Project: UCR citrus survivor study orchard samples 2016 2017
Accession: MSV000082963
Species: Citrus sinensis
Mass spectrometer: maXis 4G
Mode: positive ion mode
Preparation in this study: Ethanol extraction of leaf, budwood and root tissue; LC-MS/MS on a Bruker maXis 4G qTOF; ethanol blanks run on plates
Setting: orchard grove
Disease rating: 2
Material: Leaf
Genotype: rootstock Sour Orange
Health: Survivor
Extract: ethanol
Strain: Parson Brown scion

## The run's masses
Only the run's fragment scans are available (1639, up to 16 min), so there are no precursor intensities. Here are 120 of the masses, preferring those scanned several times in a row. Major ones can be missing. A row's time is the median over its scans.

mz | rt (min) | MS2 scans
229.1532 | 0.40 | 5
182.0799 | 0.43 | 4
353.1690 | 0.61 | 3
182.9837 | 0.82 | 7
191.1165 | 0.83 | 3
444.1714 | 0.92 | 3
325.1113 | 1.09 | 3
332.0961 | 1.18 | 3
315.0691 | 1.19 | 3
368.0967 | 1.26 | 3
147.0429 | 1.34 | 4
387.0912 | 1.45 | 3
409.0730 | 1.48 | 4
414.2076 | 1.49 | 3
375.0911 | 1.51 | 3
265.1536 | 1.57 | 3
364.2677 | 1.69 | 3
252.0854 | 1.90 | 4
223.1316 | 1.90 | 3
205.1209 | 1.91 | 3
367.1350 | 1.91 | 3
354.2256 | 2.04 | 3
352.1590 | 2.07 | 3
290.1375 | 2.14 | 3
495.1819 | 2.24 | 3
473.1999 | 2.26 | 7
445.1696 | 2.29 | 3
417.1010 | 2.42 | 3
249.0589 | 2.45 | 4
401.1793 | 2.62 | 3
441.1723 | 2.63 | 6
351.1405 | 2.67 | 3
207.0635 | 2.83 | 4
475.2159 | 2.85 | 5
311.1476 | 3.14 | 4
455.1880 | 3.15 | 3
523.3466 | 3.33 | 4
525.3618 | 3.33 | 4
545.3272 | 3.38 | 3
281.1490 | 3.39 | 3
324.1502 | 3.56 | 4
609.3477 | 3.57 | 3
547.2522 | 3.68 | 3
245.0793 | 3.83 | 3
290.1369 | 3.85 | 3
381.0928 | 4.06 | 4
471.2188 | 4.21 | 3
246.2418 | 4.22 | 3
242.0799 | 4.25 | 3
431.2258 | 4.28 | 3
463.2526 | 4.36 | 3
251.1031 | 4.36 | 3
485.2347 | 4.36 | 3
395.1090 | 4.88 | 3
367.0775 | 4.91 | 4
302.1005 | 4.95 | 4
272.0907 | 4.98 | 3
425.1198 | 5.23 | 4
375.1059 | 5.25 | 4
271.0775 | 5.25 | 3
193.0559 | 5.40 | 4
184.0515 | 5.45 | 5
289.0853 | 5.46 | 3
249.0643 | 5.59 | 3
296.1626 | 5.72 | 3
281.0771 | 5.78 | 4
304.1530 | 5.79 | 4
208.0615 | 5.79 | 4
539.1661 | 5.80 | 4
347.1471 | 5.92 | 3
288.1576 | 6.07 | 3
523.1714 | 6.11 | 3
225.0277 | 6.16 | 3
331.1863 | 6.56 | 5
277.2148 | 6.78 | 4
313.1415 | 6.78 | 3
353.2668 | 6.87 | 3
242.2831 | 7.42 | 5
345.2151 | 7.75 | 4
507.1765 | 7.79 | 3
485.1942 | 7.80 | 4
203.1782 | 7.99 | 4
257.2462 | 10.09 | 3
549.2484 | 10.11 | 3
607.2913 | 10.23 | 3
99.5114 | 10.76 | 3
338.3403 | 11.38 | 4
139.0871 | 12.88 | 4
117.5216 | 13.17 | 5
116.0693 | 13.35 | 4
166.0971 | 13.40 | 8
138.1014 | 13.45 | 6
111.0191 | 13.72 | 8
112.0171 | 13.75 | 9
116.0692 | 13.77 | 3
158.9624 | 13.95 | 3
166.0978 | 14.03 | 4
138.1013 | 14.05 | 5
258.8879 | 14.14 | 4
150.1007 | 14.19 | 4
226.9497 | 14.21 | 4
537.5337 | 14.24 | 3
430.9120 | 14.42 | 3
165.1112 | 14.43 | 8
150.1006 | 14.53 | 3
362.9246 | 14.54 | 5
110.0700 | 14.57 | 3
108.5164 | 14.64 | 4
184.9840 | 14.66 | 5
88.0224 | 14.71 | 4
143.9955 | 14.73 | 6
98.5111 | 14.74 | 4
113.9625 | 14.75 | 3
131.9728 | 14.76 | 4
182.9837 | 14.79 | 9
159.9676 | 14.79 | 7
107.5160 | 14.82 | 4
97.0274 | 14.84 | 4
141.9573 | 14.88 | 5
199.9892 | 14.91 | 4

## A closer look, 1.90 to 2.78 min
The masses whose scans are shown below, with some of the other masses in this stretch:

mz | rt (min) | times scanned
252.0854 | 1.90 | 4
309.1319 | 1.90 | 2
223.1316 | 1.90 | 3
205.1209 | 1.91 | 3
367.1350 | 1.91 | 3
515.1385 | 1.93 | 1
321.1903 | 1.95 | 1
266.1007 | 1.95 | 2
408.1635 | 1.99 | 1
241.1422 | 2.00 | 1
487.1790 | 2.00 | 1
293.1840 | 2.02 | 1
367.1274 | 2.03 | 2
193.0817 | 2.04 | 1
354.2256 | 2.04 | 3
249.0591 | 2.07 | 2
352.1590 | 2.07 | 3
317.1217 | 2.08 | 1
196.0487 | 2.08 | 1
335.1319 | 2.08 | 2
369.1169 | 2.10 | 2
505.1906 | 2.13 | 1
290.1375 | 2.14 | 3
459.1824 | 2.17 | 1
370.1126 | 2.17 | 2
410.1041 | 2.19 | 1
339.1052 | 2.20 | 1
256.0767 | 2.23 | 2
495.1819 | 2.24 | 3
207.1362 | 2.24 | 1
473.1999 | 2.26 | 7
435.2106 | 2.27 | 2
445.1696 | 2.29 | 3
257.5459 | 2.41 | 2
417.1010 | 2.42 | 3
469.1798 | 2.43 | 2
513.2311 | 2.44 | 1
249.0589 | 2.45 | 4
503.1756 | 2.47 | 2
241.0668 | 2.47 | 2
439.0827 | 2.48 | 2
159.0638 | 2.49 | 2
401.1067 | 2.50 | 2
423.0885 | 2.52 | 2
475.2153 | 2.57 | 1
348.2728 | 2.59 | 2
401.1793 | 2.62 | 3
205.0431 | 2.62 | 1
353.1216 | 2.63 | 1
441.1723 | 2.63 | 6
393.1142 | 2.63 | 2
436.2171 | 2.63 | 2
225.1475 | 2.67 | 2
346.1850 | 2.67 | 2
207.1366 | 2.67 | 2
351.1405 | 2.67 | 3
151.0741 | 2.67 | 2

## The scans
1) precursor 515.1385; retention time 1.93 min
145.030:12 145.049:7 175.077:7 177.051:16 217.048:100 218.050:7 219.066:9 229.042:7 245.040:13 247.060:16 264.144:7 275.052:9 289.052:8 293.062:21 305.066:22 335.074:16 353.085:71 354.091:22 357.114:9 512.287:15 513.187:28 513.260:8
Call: Mass differences fit C6H10O5 to 353.085, C6H12O6 to 335.074.

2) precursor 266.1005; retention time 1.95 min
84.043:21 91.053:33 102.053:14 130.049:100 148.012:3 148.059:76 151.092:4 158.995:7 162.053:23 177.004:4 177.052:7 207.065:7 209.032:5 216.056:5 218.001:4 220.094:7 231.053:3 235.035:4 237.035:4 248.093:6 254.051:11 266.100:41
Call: [M+H]+ of C13H15NO5, probably N-Phenylacetylglutamic acid, O=C(O)CCC(NC(=O)Cc1ccccc1)C(=O)O. Confidence 0.81. Class: Carboxylic acids and derivatives.
Possible structures for C13H15NO5 [M+H]+ (probability):
  N-Phenylacetylglutamic acid, O=C(O)CCC(NC(=O)Cc1ccccc1)C(=O)O: 0.81
  not listed: 0.19
Peak formulas, by exact mass:
  266.100 C13H16NO5+ precursor
  248.093 C13H14NO4+
  207.065 C11H11O4+
  148.059 C5H10NO4+ (*NC(CCC(=O)O)C(=O)O)
  130.049 C5H8NO3+
  84.043 C4H6NO+

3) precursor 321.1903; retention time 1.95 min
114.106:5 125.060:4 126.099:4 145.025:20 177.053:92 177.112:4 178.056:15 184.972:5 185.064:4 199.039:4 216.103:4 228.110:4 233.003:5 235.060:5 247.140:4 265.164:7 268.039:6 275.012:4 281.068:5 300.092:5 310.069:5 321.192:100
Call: C16H25N4O3+; most likely C16H24N4O3 as [M+H]+. No structure assigned. This scan alone may not settle the call. Confidence 0.80.
Possible structures for C16H24N4O3 [M+H]+ (probability):
  COc1cc(C=CC(=O)NCCCCCNC(=N)N)ccc1O (in silico): 0.16
  not listed: 0.84
Peak formulas, by exact mass:
  321.192 C16H25N4O3+ precursor
  265.164 C13H21N4O2+
  216.103 C13H14NO2+
  177.053 C10H9O3+
  125.060 C7H9O2+

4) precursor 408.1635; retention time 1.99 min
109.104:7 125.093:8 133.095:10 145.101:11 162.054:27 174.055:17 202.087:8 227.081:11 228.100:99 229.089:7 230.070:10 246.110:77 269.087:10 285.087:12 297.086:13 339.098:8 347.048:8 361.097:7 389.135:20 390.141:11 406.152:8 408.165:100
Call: C20H26NO8+; most likely C20H25NO8 as [M+H]+. No structure assigned. This scan alone may not settle the call. Confidence 0.85.
Peak formulas, by exact mass:
  408.165 C20H26NO8+ precursor
  228.100 C14H14NO2+
  202.087 C12H12NO2+
  174.055 C10H8NO2+
  162.054 C9H8NO2+
  145.101 C11H13+

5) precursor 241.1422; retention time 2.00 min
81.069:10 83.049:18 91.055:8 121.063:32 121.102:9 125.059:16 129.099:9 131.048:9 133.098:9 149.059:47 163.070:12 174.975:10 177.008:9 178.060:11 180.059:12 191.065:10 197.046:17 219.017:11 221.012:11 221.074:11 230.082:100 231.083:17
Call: Fragments with one fitting formula: 121.102 C9H13+, 91.055 C7H7+.

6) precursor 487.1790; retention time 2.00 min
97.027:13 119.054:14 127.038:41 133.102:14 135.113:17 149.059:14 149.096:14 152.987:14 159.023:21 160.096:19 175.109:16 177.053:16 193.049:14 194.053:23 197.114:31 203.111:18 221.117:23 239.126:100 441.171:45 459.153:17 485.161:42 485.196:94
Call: Ion formula probably C22H31O12+.

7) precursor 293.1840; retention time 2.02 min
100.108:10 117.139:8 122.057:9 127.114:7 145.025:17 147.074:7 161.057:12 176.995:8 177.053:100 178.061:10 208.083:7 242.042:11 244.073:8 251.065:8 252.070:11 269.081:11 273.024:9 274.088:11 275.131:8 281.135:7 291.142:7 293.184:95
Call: C16H25N2O3+; most likely C16H24N2O3 as [M+H]+. No structure assigned. This scan alone may not settle the call. Confidence 0.72.
Possible structures for C16H24N2O3 [M+H]+ (probability):
  COc1cc(C=CC(=O)NCCCCCCN)ccc1O (in silico): 0.11
  CNCCCCCNC(=O)C=Cc1ccc(O)c(OC)c1 (in silico): 0.04
  not listed: 0.85
Peak formulas, by exact mass:
  293.184 C16H25N2O3+ precursor
  177.053 C10H9O3+
  117.139 C6H17N2+

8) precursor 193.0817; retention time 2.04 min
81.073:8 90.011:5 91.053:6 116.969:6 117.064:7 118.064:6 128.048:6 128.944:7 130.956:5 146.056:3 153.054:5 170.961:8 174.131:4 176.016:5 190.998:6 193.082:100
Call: Ion formula probably C9H14NaO3+. This scan alone may not settle the call.

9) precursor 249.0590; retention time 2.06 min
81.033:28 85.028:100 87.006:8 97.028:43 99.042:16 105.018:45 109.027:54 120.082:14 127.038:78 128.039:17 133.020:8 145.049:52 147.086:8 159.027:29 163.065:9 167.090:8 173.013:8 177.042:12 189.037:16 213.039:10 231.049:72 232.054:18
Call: Tentative formulas, best first: C7H14NaO8+ 0.37; C8H10N4NaO4+ 0.13. Mass differences fit H2O to 231.049, C2H4O2 to 189.037. Fragments with one fitting formula: 105.018 C3H5O4+.

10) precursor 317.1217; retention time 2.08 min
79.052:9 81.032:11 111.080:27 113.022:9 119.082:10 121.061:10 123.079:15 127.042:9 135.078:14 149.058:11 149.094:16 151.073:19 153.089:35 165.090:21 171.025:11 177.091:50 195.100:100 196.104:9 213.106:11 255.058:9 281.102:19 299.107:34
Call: Tentative formulas, best first: C12H22NaO8+ 0.33. Mass differences fit 2 H2O to 281.102.

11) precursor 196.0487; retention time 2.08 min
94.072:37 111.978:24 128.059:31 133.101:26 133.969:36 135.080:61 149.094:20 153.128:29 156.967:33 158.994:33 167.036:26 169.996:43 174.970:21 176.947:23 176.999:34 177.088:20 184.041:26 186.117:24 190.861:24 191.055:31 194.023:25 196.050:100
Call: No annotation.

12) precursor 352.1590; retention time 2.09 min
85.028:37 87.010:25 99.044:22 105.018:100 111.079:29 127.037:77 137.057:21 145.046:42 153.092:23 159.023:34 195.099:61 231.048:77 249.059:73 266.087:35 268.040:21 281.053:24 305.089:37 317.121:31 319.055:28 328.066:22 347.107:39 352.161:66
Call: Ion formula probably C14H26NO9+. This scan alone may not settle the call. Some main peaks are unassigned, so the spectrum may be mixed.

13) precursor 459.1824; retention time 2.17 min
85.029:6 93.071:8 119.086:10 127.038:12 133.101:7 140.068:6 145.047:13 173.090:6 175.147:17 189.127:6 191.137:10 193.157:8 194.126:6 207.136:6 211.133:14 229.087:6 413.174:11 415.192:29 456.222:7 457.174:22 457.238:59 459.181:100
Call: Mass differences fit CO2 to 415.192, CH2O2 to 413.174. Fragments with one fitting formula: 119.086 C9H11+, 93.071 C7H9+, 85.029 C4H5O2+.

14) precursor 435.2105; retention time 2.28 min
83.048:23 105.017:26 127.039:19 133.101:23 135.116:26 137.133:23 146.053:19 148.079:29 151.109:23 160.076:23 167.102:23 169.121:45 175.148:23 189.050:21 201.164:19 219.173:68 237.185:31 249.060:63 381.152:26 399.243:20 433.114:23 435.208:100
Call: Fragments with one fitting formula: 137.133 C10H17+, 105.017 C3H5O4+.

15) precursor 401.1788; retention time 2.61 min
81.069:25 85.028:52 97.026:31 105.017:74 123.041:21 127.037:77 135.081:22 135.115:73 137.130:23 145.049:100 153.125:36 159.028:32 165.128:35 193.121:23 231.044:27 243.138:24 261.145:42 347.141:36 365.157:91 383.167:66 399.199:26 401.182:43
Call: Ion formula probably C19H29O9+. This scan alone may not settle the call. Confidence 0.79.
Peak formulas, by exact mass:
  401.182 C19H29O9+ precursor
  383.167 C19H27O8+
  365.157 C19H25O7+
  243.138 C16H19O2+
  193.121 C12H17O2+
  165.128 C11H17O+
  159.028 C6H7O5+
  145.049 C6H9O4+
  135.081 C9H11O+
  85.028 C4H5O2+
  81.069 C6H9+

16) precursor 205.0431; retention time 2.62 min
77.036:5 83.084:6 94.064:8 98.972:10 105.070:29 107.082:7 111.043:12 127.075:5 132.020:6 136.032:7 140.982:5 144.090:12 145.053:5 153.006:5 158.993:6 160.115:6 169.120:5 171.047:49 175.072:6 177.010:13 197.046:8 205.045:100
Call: Fragments with one fitting formula: 105.070 C8H9+.

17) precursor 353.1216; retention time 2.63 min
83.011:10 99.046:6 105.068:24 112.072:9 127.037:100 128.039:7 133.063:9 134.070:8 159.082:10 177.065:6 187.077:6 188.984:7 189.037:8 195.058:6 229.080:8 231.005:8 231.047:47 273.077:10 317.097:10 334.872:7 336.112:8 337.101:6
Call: Ion formula probably C17H21O8+. This scan alone may not settle the call. Some main peaks are unassigned, so the spectrum may be mixed.

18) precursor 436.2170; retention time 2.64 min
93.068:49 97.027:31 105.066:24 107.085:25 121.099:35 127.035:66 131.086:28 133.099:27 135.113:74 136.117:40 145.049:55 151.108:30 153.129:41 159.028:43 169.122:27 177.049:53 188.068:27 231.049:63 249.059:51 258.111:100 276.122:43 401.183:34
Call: Ion formula probably C19H34NO10+. Confidence 0.80.
Possible structures for C19H30O10 [M+NH4]+ (probability):
  CC(C)C1=C(OC2OC(COC(=O)CC(=O)O)C(O)C(O)C2O)CC(C)(O)CC1: 0.14
  CC(C)C1=CC(OC2OC(COC(=O)CC(=O)O)C(O)C(O)C2O)C(C)(O)CC1: 0.13
  not listed: 0.73
Peak formulas, by exact mass:
  401.183 C19H29O9+
  249.059 C9H13O8+
  231.049 C9H11O7+
  169.122 C10H17O2+
  159.028 C6H7O5+
  145.049 C6H9O4+
  131.086 C10H11+
  107.085 C8H11+
  97.027 C5H5O2+

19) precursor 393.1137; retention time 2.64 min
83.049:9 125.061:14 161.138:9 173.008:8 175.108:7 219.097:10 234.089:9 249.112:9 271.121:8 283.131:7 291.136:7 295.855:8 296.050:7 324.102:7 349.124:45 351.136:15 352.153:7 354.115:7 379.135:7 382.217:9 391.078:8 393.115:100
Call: Ion formula probably C17H22NaO9+. Another ion of the same compound would help confirm this.

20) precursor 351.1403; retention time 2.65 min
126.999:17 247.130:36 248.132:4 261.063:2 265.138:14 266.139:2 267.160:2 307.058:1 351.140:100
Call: C16H24NaO7+; most likely C16H24O7 as [M+Na]+. No structure assigned. Confidence 0.86.
Peak formulas, by exact mass:
  351.140 C16H24NaO7+ precursor
  267.160 C15H23O4+
  247.130 C13H20NaO3+
  126.999 C3H4NaO4+

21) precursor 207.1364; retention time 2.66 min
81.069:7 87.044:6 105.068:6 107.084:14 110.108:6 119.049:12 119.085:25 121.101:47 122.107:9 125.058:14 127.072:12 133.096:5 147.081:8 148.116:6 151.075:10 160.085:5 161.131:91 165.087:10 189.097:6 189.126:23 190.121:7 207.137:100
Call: Composition C13H19O2+; not identified further. Confidence 0.97.
Possible structures for C13H18O2 [M+H]+ (probability):
  CC=CC(C)=CC(C)C1CC=CC(=O)O1: 0.05
  C=C1CC2(OC1=O)C1CCC(C1)C2(C)C: 0.04
  2-(3,5,5-trimethylcyclohex-2-en-1-yl)-2H-furan-5-one, CC1=CC(C2C=CC(=O)O2)CC(C)(C)C1: 0.03
  2-[(5E,7E)-nona-5,7-dienyl]-2H-furan-5-one, CC=CC=CCCCCC1C=CC(=O)O1: 0.03
  not listed: 0.85
Peak formulas, by exact mass:
  207.137 C13H19O2+ precursor
  189.126 C13H17O+
  151.075 C9H11O2+
  147.081 C10H11O+
  125.058 C7H9O2+
  121.101 C9H13+
  119.085 C9H11+
  119.049 C8H7O+
  107.084 C8H11+
  87.044 C4H7O2+
  81.069 C6H9+

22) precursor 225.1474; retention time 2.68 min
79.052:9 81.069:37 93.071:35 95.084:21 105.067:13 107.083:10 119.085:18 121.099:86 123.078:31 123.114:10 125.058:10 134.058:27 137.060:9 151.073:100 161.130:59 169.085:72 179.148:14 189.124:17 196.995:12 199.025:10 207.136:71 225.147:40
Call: Composition C13H21O3+; not identified further. This scan alone may not settle the call. Some main peaks are unassigned, so the spectrum may be mixed.

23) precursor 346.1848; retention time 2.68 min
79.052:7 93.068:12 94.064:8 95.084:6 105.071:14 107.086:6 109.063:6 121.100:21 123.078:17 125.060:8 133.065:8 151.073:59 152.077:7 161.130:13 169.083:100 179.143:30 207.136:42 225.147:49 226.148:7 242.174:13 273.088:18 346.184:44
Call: Comes out with scan 20, and together they fit one molecule, C16H24O7, as [M+Na]+ there and [M+NH4]+ here. That would make the ion C16H28NO7+.

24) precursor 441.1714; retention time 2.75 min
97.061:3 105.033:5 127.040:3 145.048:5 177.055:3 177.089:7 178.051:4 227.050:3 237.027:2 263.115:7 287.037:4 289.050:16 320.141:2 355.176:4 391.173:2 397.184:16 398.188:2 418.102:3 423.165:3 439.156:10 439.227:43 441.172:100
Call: Ion formula probably C19H30NaO10+. This scan alone may not settle the call.

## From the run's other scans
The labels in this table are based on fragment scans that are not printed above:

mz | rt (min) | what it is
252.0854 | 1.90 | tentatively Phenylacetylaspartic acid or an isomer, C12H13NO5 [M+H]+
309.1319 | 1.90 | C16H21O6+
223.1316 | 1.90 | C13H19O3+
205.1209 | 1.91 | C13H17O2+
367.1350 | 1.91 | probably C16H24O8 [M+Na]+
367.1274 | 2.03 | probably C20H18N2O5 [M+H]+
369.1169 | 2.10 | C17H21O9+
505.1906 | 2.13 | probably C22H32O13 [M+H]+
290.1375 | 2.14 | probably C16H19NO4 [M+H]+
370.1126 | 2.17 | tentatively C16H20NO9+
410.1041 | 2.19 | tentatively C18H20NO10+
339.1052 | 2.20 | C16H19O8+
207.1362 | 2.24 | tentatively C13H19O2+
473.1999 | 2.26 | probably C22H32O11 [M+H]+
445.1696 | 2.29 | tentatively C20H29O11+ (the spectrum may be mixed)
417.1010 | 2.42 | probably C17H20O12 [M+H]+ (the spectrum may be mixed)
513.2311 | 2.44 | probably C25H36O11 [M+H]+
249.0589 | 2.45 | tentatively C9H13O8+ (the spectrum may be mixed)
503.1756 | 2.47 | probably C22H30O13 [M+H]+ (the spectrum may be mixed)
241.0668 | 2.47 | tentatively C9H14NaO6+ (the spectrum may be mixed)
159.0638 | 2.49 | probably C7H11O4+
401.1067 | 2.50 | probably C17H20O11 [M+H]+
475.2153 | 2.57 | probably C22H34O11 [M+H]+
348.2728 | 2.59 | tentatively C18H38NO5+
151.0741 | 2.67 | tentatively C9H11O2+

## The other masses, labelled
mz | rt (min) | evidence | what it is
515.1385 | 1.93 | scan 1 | no label
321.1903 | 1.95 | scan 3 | probably C16H24N4O3 [M+H]+
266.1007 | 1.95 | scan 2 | likely N-Phenylacetylglutamic acid, C13H15NO5 [M+H]+
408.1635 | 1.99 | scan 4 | probably C20H25NO8 [M+H]+
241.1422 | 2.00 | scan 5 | no label
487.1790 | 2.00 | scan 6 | tentatively C22H31O12+
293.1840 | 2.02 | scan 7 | probably C16H24N2O3 [M+H]+
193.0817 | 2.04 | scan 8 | tentatively C9H14NaO3+
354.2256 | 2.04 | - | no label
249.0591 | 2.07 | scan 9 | no label
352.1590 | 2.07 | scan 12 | tentatively C14H26NO9+ (the spectrum may be mixed)
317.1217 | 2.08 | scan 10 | no label
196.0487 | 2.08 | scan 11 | no label
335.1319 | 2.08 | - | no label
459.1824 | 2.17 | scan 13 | no label
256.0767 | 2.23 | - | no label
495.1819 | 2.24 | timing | probably [M+Na]+ of the molecule that gives 473.1999 (C22H32O11)
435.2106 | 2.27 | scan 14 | no label
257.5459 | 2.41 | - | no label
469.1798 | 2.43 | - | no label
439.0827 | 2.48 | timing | probably [M+Na]+ of the molecule that gives 417.1010 (C17H20O12)
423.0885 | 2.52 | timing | probably [M+Na]+ of the molecule that gives 401.1067 (C17H20O11)
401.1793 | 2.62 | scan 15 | tentatively C19H29O9+
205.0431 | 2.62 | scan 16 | no label
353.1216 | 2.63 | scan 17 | tentatively C17H21O8+ (the spectrum may be mixed)
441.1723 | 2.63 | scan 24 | tentatively C19H30NaO10+
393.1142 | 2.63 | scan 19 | tentatively C17H22NaO9+
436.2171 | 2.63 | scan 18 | tentatively C19H34NO10+
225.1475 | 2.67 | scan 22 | probably C13H21O3+ (the spectrum may be mixed)
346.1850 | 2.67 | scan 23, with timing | probably [M+NH4]+ of the molecule that gives 351.1405 (C16H24O7)
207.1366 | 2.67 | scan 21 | C13H19O2+
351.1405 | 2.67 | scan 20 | probably C16H24O7 [M+Na]+

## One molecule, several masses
- At 2.26 min, 2 masses probably come from one molecule, C22H32O11: 473.1999 [M+H]+ and 495.1819 [M+Na]+.
- At 2.42 min, 2 masses probably come from one molecule, C17H20O12: 417.1010 [M+H]+ and 439.0827 [M+Na]+.
- At 2.50 min, 2 masses probably come from one molecule, C17H20O11: 401.1067 [M+H]+ and 423.0885 [M+Na]+.
- At 2.67 min, 2 masses probably come from one molecule, C16H24O7: 351.1405 [M+Na]+ and 346.1850 [M+NH4]+.